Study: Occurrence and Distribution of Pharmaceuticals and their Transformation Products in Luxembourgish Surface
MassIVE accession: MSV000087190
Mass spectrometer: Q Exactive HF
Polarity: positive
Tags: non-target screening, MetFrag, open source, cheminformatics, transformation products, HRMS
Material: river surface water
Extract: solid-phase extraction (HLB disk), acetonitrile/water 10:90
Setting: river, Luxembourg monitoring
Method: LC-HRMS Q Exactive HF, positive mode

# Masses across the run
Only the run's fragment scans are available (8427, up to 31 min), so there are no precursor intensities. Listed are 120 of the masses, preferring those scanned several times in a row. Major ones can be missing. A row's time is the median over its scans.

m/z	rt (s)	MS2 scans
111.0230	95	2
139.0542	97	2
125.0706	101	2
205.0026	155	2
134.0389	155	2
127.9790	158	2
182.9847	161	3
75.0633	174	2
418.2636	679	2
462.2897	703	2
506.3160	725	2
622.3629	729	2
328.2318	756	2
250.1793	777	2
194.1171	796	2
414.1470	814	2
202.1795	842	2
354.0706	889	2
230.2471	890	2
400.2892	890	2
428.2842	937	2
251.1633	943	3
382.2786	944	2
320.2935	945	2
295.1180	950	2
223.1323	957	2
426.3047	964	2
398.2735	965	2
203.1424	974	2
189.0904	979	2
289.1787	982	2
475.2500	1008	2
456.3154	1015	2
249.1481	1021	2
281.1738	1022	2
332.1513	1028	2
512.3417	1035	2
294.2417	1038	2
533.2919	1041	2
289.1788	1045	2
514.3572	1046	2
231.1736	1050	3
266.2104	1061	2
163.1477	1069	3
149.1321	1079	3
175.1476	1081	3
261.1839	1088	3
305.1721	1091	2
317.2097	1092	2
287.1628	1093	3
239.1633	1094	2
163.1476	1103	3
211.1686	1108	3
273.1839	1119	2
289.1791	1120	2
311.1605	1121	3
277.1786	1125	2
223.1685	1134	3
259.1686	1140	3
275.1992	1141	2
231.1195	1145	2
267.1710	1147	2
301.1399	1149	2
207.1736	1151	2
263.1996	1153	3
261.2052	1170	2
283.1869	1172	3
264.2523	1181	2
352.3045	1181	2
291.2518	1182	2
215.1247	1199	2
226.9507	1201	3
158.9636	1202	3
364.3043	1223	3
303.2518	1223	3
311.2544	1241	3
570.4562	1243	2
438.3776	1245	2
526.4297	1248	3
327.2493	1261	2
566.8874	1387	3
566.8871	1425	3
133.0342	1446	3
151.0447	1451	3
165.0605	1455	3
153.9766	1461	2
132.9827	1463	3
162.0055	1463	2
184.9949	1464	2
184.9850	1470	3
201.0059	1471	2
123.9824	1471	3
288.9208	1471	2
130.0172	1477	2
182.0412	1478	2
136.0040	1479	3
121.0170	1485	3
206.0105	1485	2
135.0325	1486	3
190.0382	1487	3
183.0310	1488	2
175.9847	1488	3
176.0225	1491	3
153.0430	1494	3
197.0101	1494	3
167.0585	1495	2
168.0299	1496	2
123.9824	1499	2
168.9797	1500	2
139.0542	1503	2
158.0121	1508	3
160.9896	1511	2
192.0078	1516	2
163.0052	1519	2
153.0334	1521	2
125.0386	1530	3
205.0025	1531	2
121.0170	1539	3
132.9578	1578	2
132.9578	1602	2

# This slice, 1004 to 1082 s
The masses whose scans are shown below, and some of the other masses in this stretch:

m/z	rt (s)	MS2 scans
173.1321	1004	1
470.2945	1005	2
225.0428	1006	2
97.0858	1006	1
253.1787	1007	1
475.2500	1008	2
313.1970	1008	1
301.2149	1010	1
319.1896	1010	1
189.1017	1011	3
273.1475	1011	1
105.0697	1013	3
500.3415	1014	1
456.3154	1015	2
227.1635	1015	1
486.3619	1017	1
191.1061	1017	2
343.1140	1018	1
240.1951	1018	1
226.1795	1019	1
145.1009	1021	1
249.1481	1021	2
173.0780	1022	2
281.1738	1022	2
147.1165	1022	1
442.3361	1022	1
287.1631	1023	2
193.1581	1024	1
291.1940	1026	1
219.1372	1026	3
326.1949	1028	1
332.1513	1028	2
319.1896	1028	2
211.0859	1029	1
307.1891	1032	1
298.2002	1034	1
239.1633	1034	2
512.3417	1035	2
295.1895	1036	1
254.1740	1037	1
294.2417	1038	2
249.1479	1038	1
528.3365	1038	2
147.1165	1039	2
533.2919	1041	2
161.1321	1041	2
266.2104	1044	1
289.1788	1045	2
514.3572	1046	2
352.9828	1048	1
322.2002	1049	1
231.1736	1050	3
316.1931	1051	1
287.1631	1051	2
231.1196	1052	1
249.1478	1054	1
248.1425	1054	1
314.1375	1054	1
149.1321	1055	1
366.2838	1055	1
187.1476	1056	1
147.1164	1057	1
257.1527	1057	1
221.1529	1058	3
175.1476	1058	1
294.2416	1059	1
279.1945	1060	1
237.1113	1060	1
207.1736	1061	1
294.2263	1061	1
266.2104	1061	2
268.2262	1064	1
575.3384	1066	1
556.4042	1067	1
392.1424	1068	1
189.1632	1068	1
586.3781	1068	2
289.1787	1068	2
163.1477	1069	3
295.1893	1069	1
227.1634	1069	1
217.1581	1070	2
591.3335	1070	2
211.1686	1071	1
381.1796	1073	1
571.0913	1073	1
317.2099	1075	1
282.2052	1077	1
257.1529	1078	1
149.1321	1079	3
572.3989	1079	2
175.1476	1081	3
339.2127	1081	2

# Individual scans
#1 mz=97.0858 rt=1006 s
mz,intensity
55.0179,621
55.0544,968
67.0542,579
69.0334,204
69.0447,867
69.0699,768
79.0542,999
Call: No confident match or formula.

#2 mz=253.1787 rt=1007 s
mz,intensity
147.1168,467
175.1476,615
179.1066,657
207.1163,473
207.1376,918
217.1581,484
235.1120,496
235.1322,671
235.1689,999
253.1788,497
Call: Ion C15H25O3+, likely [M+H]+ of C15H24O3; structure open. A better scan would help confirm this.

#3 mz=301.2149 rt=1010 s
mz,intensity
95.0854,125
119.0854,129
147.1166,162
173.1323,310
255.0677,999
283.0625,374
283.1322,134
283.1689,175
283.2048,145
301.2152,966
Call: Fragments: 283.2048 C20H27O+, 173.1323 C13H17+, 147.1166 C11H15+. The ion is C20H29O2+.

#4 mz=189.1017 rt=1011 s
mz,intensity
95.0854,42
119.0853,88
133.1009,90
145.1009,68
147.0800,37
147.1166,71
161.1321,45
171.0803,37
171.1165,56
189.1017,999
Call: Best ion formula, uncertain: C11H13N2O+.
Candidates for C11H12N2O [M+H]+, with the chance of each: 0.21 Antipyrine, Cc1cc(=O)n(-c2ccccc2)n1C; 0.79 something else

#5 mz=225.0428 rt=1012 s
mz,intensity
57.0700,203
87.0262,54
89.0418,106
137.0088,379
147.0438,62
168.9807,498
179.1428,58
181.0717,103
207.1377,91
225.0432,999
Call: Fragments: 168.9807 C4H9OS3+, 137.0088 C4H9OS2+, 89.0418 C4H9S+, 57.0700 C4H9+. Best ion formula, uncertain: C8H17OS3+.
Candidates for C8H16OS3 [M+H]+, with the chance of each: 0.07 CC1(C)CS(=O)CC(C)(C)SS1 (in silico); 0.05 Foetisulfide A, CCC(C)SSCC=C[S+](C)[O-]; 0.88 something else

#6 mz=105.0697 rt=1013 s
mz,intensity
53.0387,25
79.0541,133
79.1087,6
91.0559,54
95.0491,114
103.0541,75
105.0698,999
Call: Fragment formulas: 79.0541 C6H7+, 53.0387 C4H5+. The ion is C8H9+.

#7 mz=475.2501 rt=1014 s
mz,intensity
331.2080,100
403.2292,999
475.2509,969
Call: Peaks explained: 403.2292 C18H36NaO8+, 331.2080 C15H32NaO6+. Ion C21H40NaO10+, likely [M+Na]+ of C21H40O10; structure open. Likely class: Carboxylic acids and derivatives.

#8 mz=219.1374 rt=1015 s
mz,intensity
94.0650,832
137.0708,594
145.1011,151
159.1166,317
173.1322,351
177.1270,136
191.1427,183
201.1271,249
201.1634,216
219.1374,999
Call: Assigned product ions: 173.1322 C13H17+, 159.1166 C12H15+. The ion is C14H19O2+.

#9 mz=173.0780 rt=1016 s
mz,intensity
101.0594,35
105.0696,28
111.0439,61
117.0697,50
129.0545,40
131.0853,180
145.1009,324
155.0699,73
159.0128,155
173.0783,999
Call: Best ion formula, uncertain: C6H14NaO4+. Another ion of the same compound would help confirm this.

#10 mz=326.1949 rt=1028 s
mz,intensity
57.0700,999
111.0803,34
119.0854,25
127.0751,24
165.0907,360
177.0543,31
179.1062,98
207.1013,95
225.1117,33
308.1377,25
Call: Fragment formulas: 179.1062 C11H15O2+, 165.0907 C10H13O2+, 57.0700 C4H9+. Ion C17H28NO5+, likely [M+NH4]+ of C17H24O5; structure open.

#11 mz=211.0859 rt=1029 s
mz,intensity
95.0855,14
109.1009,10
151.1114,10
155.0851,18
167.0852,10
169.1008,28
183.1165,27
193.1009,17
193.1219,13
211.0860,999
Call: Best ion formula, uncertain: C13H11N2O+. The call may need more than this one scan.

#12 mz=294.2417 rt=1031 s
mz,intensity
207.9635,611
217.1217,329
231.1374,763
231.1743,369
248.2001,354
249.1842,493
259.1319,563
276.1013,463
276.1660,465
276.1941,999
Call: Fragments: 249.1842 C16H25O2+, 248.2001 C16H26NO+, 231.1743 C16H23O+. Best ion formula, uncertain: C18H32NO2+.

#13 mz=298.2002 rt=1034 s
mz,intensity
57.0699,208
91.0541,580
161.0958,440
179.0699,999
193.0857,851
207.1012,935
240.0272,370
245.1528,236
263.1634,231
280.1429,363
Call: Peaks explained: 161.0958 C11H13O+, 91.0541 C7H7+. Ion C16H28NO4+, likely [M+NH4]+ of C16H24O4; structure open.

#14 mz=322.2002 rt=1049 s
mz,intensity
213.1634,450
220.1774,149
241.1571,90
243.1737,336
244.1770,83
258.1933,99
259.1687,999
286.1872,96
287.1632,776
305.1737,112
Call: Ion C18H28NO4+, likely [M+NH4]+ of C18H24O4; structure open.

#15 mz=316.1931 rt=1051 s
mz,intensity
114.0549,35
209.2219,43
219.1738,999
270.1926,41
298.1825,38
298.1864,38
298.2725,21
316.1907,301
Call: Best ion formula, uncertain: C16H30NO3S+.

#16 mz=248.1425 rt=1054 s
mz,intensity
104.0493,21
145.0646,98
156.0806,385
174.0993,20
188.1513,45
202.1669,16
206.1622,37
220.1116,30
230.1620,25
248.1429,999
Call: Ranked ion formulas (unconfirmed): C18H18N+ 0.18. Small ions: 156.0806 C11H10N+, 104.0493 C7H6N+.

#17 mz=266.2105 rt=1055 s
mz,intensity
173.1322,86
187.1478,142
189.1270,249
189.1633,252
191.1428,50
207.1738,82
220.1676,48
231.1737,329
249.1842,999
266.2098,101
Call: Peaks explained: 249.1842 C16H25O2+, 231.1737 C16H23O+, 189.1633 C14H21+, 189.1270 C13H17O+. The ion is C16H28NO2+.

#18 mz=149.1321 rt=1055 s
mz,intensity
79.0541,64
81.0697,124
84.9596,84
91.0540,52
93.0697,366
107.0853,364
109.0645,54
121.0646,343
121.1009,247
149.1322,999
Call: The ion is C11H17+.

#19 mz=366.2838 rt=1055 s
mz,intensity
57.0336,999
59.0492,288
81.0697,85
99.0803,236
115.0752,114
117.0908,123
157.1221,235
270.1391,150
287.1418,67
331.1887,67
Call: Fragments: 157.1221 C9H17O2+, 117.0908 C6H13O2+, 115.0752 C6H11O2+, 99.0803 C6H11O+, 59.0492 C3H7O+, 57.0336 C3H5O+. Ion C18H40NO6+, likely [M+NH4]+ of C18H36O6; structure open.
Candidates for C18H36O6 [M+NH4]+, with the chance of each: 0.38 C=CCOCC(C)OCC(C)OCC(C)OCC(C)OCC(C)O; 0.17 C=CCOC(C)COC(C)COC(C)COC(C)COC(C)CO; 0.16 CC1COC(C)COC(C)COC(C)COC(C)COC(C)CO1; 0.29 something else

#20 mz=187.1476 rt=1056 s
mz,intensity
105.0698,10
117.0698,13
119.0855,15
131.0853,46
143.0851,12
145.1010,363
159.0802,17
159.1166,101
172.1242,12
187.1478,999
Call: Fragments: 159.1166 C12H15+, 145.1010 C11H13+. The ion is C14H19+.

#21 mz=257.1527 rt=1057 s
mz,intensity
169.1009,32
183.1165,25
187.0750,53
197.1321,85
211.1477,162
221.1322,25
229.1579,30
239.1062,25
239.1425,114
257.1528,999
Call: Peaks explained: 239.1425 C17H19O+, 211.1477 C16H19+, 197.1321 C15H17+, 187.0750 C12H11O2+. The ion is C17H21O2+.

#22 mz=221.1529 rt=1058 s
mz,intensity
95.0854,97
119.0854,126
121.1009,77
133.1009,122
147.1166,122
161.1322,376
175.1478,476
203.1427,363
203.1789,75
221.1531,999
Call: Peaks explained: 175.1478 C13H19+, 161.1322 C12H17+. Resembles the [M+H-2H2O]+ spectrum of 5-hydroxyculmorin (CC1(C)C(O)CCC2(C)C3C(O)CC2(C)C(O)C31, m/z 219.1743); the precursor differs by +O -CH2. That gives C14H21O2+. The formula is firmer than the structure.

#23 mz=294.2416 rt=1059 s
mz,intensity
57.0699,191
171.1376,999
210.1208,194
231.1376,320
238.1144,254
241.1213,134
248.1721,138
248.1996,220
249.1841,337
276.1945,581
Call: Best ion formula, uncertain: C18H32NO2+. A better scan would help confirm this.

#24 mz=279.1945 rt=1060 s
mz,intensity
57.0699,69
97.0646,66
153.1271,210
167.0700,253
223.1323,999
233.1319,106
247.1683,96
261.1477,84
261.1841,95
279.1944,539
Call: Assigned ions: 261.1841 C17H25O2+, 247.1683 C16H23O2+, 223.1323 C13H19O3+, 167.0700 C9H11O3+, 153.1271 C10H17O+, 57.0699 C4H9+. Best ion formula, uncertain: C17H27O3+.

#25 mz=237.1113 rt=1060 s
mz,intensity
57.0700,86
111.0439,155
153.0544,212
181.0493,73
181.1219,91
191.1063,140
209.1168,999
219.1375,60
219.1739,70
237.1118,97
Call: Peaks explained: 209.1168 C12H17O3+, 153.0544 C8H9O3+. The ion is C13H17O4+.
Candidates for C13H16O4 [M+H]+, with the chance of each: 0.11 CC1(C)CC(=O)C2=C(C1)OC1OC(=O)CC21C; 0.06 CC1(C)CC(=O)C2=C(C1)OC1(CCC(=O)O1)C2; 0.83 something else

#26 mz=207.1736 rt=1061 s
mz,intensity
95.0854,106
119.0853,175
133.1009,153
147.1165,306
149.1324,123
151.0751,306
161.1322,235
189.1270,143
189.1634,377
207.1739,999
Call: Assigned product ions: 189.1634 C14H21+, 161.1322 C12H17+, 149.1324 C11H17+, 147.1165 C11H15+, 133.1009 C10H13+, 119.0853 C9H11+. The ion is C14H23O+.

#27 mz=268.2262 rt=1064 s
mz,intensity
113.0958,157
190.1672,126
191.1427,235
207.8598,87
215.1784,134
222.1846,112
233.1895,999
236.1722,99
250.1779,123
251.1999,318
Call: Assigned ions: 251.1999 C16H27O2+, 233.1895 C16H25O+. Ion C16H30NO2+, likely [M+NH4]+ of C16H26O2; structure open.

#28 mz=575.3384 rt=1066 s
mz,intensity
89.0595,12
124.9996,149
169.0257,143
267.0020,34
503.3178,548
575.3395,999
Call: Best ion formula, uncertain: C27H52NaO11+. Another ion of the same compound would help confirm this.

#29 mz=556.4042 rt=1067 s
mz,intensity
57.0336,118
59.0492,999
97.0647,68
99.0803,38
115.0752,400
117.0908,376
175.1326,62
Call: Fragments: 117.0908 C6H13O2+, 115.0752 C6H11O2+, 59.0492 C3H7O+, 57.0336 C3H5O+. Ion C27H58NO10+, likely [M+NH4]+ of C27H54O10; structure open. Likely class: Organooxygen compounds.
Candidates for C27H54O10 [M+NH4]+, with the chance of each: 0.11 CC(O)COC(C)COC(C)COC(C)COC(C)COC(C)COC(C)COC(C)COCC1CO1 (in silico); 0.03 CC(CO)OCC(C)OCC(C)OCC(C)OCC(C)OCC(C)OCC(C)OCC(C)OCC1CO1 (in silico); 0.86 something else

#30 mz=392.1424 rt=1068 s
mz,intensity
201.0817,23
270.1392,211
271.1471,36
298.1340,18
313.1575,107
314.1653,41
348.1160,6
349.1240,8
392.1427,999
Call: Ranked ion formulas (unconfirmed): C22H22N3O2S+ 0.55. The first would be C22H21N3O2S as [M+H]+. Assuming C22H22N3O2S+: assigned product ions: 314.1653 C21H20N3+, 298.1340 C20H16N3+, 271.1471 C21H19+.

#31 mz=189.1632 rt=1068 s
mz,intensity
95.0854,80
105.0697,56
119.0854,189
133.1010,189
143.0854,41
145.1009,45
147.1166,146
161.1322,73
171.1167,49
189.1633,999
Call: Assigned ions: 161.1322 C12H17+, 147.1166 C11H15+, 133.1010 C10H13+, 119.0854 C9H11+, 105.0697 C8H9+, 95.0854 C7H11+. The ion is C14H21+.

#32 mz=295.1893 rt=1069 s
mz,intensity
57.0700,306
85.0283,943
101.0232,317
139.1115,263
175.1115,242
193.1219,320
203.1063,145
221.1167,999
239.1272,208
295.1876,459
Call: Fragment formulas: 221.1167 C13H17O3+, 193.1219 C12H17O2+, 101.0232 C4H5O3+, 85.0283 C4H5O2+. Ion C17H27O4+, likely [M+H]+ of C17H26O4; structure open.

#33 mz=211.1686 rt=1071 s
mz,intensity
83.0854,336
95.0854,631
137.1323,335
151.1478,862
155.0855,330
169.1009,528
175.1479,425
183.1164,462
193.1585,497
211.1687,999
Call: Peaks explained: 193.1585 C13H21O+, 151.1478 C11H19+, 95.0854 C7H11+. Ion C13H23O2+, likely [M+H]+ of C13H22O2; structure open.

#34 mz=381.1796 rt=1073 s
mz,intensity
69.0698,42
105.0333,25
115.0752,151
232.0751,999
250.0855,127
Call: Ion C22H25N2O4+, likely [M+NH4]+ of C22H21NO4; structure open. Likely class: Benzene and substituted derivatives.
Candidates for C22H21NO4 [M+NH4]+, with the chance of each: 0.35 CCC(COC(=O)C(C#N)=C(c1ccccc1)c1ccccc1)CC(=O)O; 0.13 N#CC(C(=O)OCCCCCC(=O)O)=C(c1ccccc1)c1ccccc1 (in silico); 0.52 something else

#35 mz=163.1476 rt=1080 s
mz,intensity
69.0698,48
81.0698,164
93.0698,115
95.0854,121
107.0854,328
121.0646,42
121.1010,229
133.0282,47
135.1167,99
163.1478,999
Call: Fragments: 135.1167 C10H15+, 121.1010 C9H13+, 107.0854 C8H11+, 95.0854 C7H11+, 93.0698 C7H9+, 81.0698 C6H9+. The ion is C12H19+.

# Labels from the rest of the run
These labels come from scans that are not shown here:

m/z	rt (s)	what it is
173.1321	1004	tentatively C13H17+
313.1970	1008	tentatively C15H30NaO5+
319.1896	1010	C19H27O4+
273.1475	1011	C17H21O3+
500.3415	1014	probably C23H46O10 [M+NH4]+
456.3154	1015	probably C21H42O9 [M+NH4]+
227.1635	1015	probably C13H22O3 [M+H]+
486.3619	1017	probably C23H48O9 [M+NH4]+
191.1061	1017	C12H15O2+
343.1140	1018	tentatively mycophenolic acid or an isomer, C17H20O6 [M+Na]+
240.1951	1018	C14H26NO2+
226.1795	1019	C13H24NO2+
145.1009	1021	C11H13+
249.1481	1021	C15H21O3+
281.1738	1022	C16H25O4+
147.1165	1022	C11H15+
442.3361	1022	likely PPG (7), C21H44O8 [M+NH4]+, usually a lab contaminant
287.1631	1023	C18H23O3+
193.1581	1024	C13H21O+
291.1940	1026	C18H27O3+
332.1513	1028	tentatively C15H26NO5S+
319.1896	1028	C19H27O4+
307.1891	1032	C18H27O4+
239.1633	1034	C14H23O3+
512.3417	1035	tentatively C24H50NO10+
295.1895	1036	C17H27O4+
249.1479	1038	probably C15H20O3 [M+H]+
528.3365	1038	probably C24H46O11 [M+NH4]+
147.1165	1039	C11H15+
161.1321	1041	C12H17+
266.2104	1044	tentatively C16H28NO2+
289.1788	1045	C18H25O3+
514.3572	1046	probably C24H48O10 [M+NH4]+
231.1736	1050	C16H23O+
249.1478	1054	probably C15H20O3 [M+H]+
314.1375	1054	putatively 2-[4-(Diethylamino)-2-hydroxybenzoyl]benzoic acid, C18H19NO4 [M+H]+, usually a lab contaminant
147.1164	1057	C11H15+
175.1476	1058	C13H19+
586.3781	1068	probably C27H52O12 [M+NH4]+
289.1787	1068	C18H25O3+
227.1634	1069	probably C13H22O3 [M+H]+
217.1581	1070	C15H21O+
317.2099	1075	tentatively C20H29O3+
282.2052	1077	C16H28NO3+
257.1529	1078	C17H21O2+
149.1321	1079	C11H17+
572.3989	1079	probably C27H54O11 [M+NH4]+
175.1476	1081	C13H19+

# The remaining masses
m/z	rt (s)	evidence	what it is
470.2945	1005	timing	probably [M+NH4]+ of the molecule that gives 475.2500 (C21H40O10)
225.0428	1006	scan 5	tentatively C8H17OS3+
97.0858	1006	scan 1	no label
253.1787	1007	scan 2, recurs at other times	probably C15H24O3 [M+H]+ (perhaps background, or a peak's tail)
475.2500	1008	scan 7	probably C21H40O10 [M+Na]+
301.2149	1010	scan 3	probably C20H29O2+
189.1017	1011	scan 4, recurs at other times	tentatively C11H13N2O+ (perhaps background, or a peak's tail)
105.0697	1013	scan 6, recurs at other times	probably C8H9+ (perhaps background, or a peak's tail)
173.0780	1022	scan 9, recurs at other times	tentatively C6H14NaO4+ (perhaps background, or a peak's tail)
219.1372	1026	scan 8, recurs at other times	C14H19O2+ (perhaps background, or a peak's tail)
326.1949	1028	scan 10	probably C17H24O5 [M+NH4]+
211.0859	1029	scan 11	tentatively C13H11N2O+
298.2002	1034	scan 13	probably C16H24O4 [M+NH4]+
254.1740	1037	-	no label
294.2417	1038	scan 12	tentatively C18H32NO2+
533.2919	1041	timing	probably [M+Na]+ of the molecule that gives 528.3365 (C24H46O11)
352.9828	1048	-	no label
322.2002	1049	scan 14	probably C18H24O4 [M+NH4]+
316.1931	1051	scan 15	tentatively C16H30NO3S+
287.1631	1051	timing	probably [M+H-H2O]+ of the molecule that gives 322.2002 (C18H24O4)
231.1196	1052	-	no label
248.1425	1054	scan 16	no label
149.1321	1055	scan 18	C11H17+
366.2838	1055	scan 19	probably C18H36O6 [M+NH4]+
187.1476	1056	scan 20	C14H19+
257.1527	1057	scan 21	C17H21O2+
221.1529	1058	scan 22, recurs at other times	C14H21O2+ (perhaps background, or a peak's tail)
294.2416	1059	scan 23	tentatively C18H32NO2+
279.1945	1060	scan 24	tentatively C17H27O3+
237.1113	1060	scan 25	C13H17O4+
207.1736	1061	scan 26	C14H23O+
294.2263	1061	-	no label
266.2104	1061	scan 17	C16H28NO2+
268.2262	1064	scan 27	probably C16H26O2 [M+NH4]+
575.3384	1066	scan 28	tentatively C27H52NaO11+
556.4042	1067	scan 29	probably C27H54O10 [M+NH4]+
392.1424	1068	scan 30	no label
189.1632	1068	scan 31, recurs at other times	C14H21+ (perhaps background, or a peak's tail)
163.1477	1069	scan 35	C12H19+
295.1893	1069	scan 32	probably C17H26O4 [M+H]+
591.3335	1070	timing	probably [M+Na]+ of the molecule that gives 586.3781 (C27H52O12)
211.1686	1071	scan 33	probably C13H22O2 [M+H]+
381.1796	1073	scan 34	probably C22H21NO4 [M+NH4]+
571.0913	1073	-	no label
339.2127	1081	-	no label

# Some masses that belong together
- At 1008 s, 2 masses probably come from one molecule, C21H40O10: 475.2500 [M+Na]+ and 470.2945 [M+NH4]+.
- At 1038 s, 2 masses probably come from one molecule, C24H46O11: 528.3365 [M+NH4]+ and 533.2919 [M+Na]+.
- At 1049 s, 2 masses probably come from one molecule, C18H24O4: 322.2002 [M+NH4]+ and 287.1631 [M+H-H2O]+.
- At 1068 s, 2 masses probably come from one molecule, C27H52O12: 586.3781 [M+NH4]+ and 591.3335 [M+Na]+.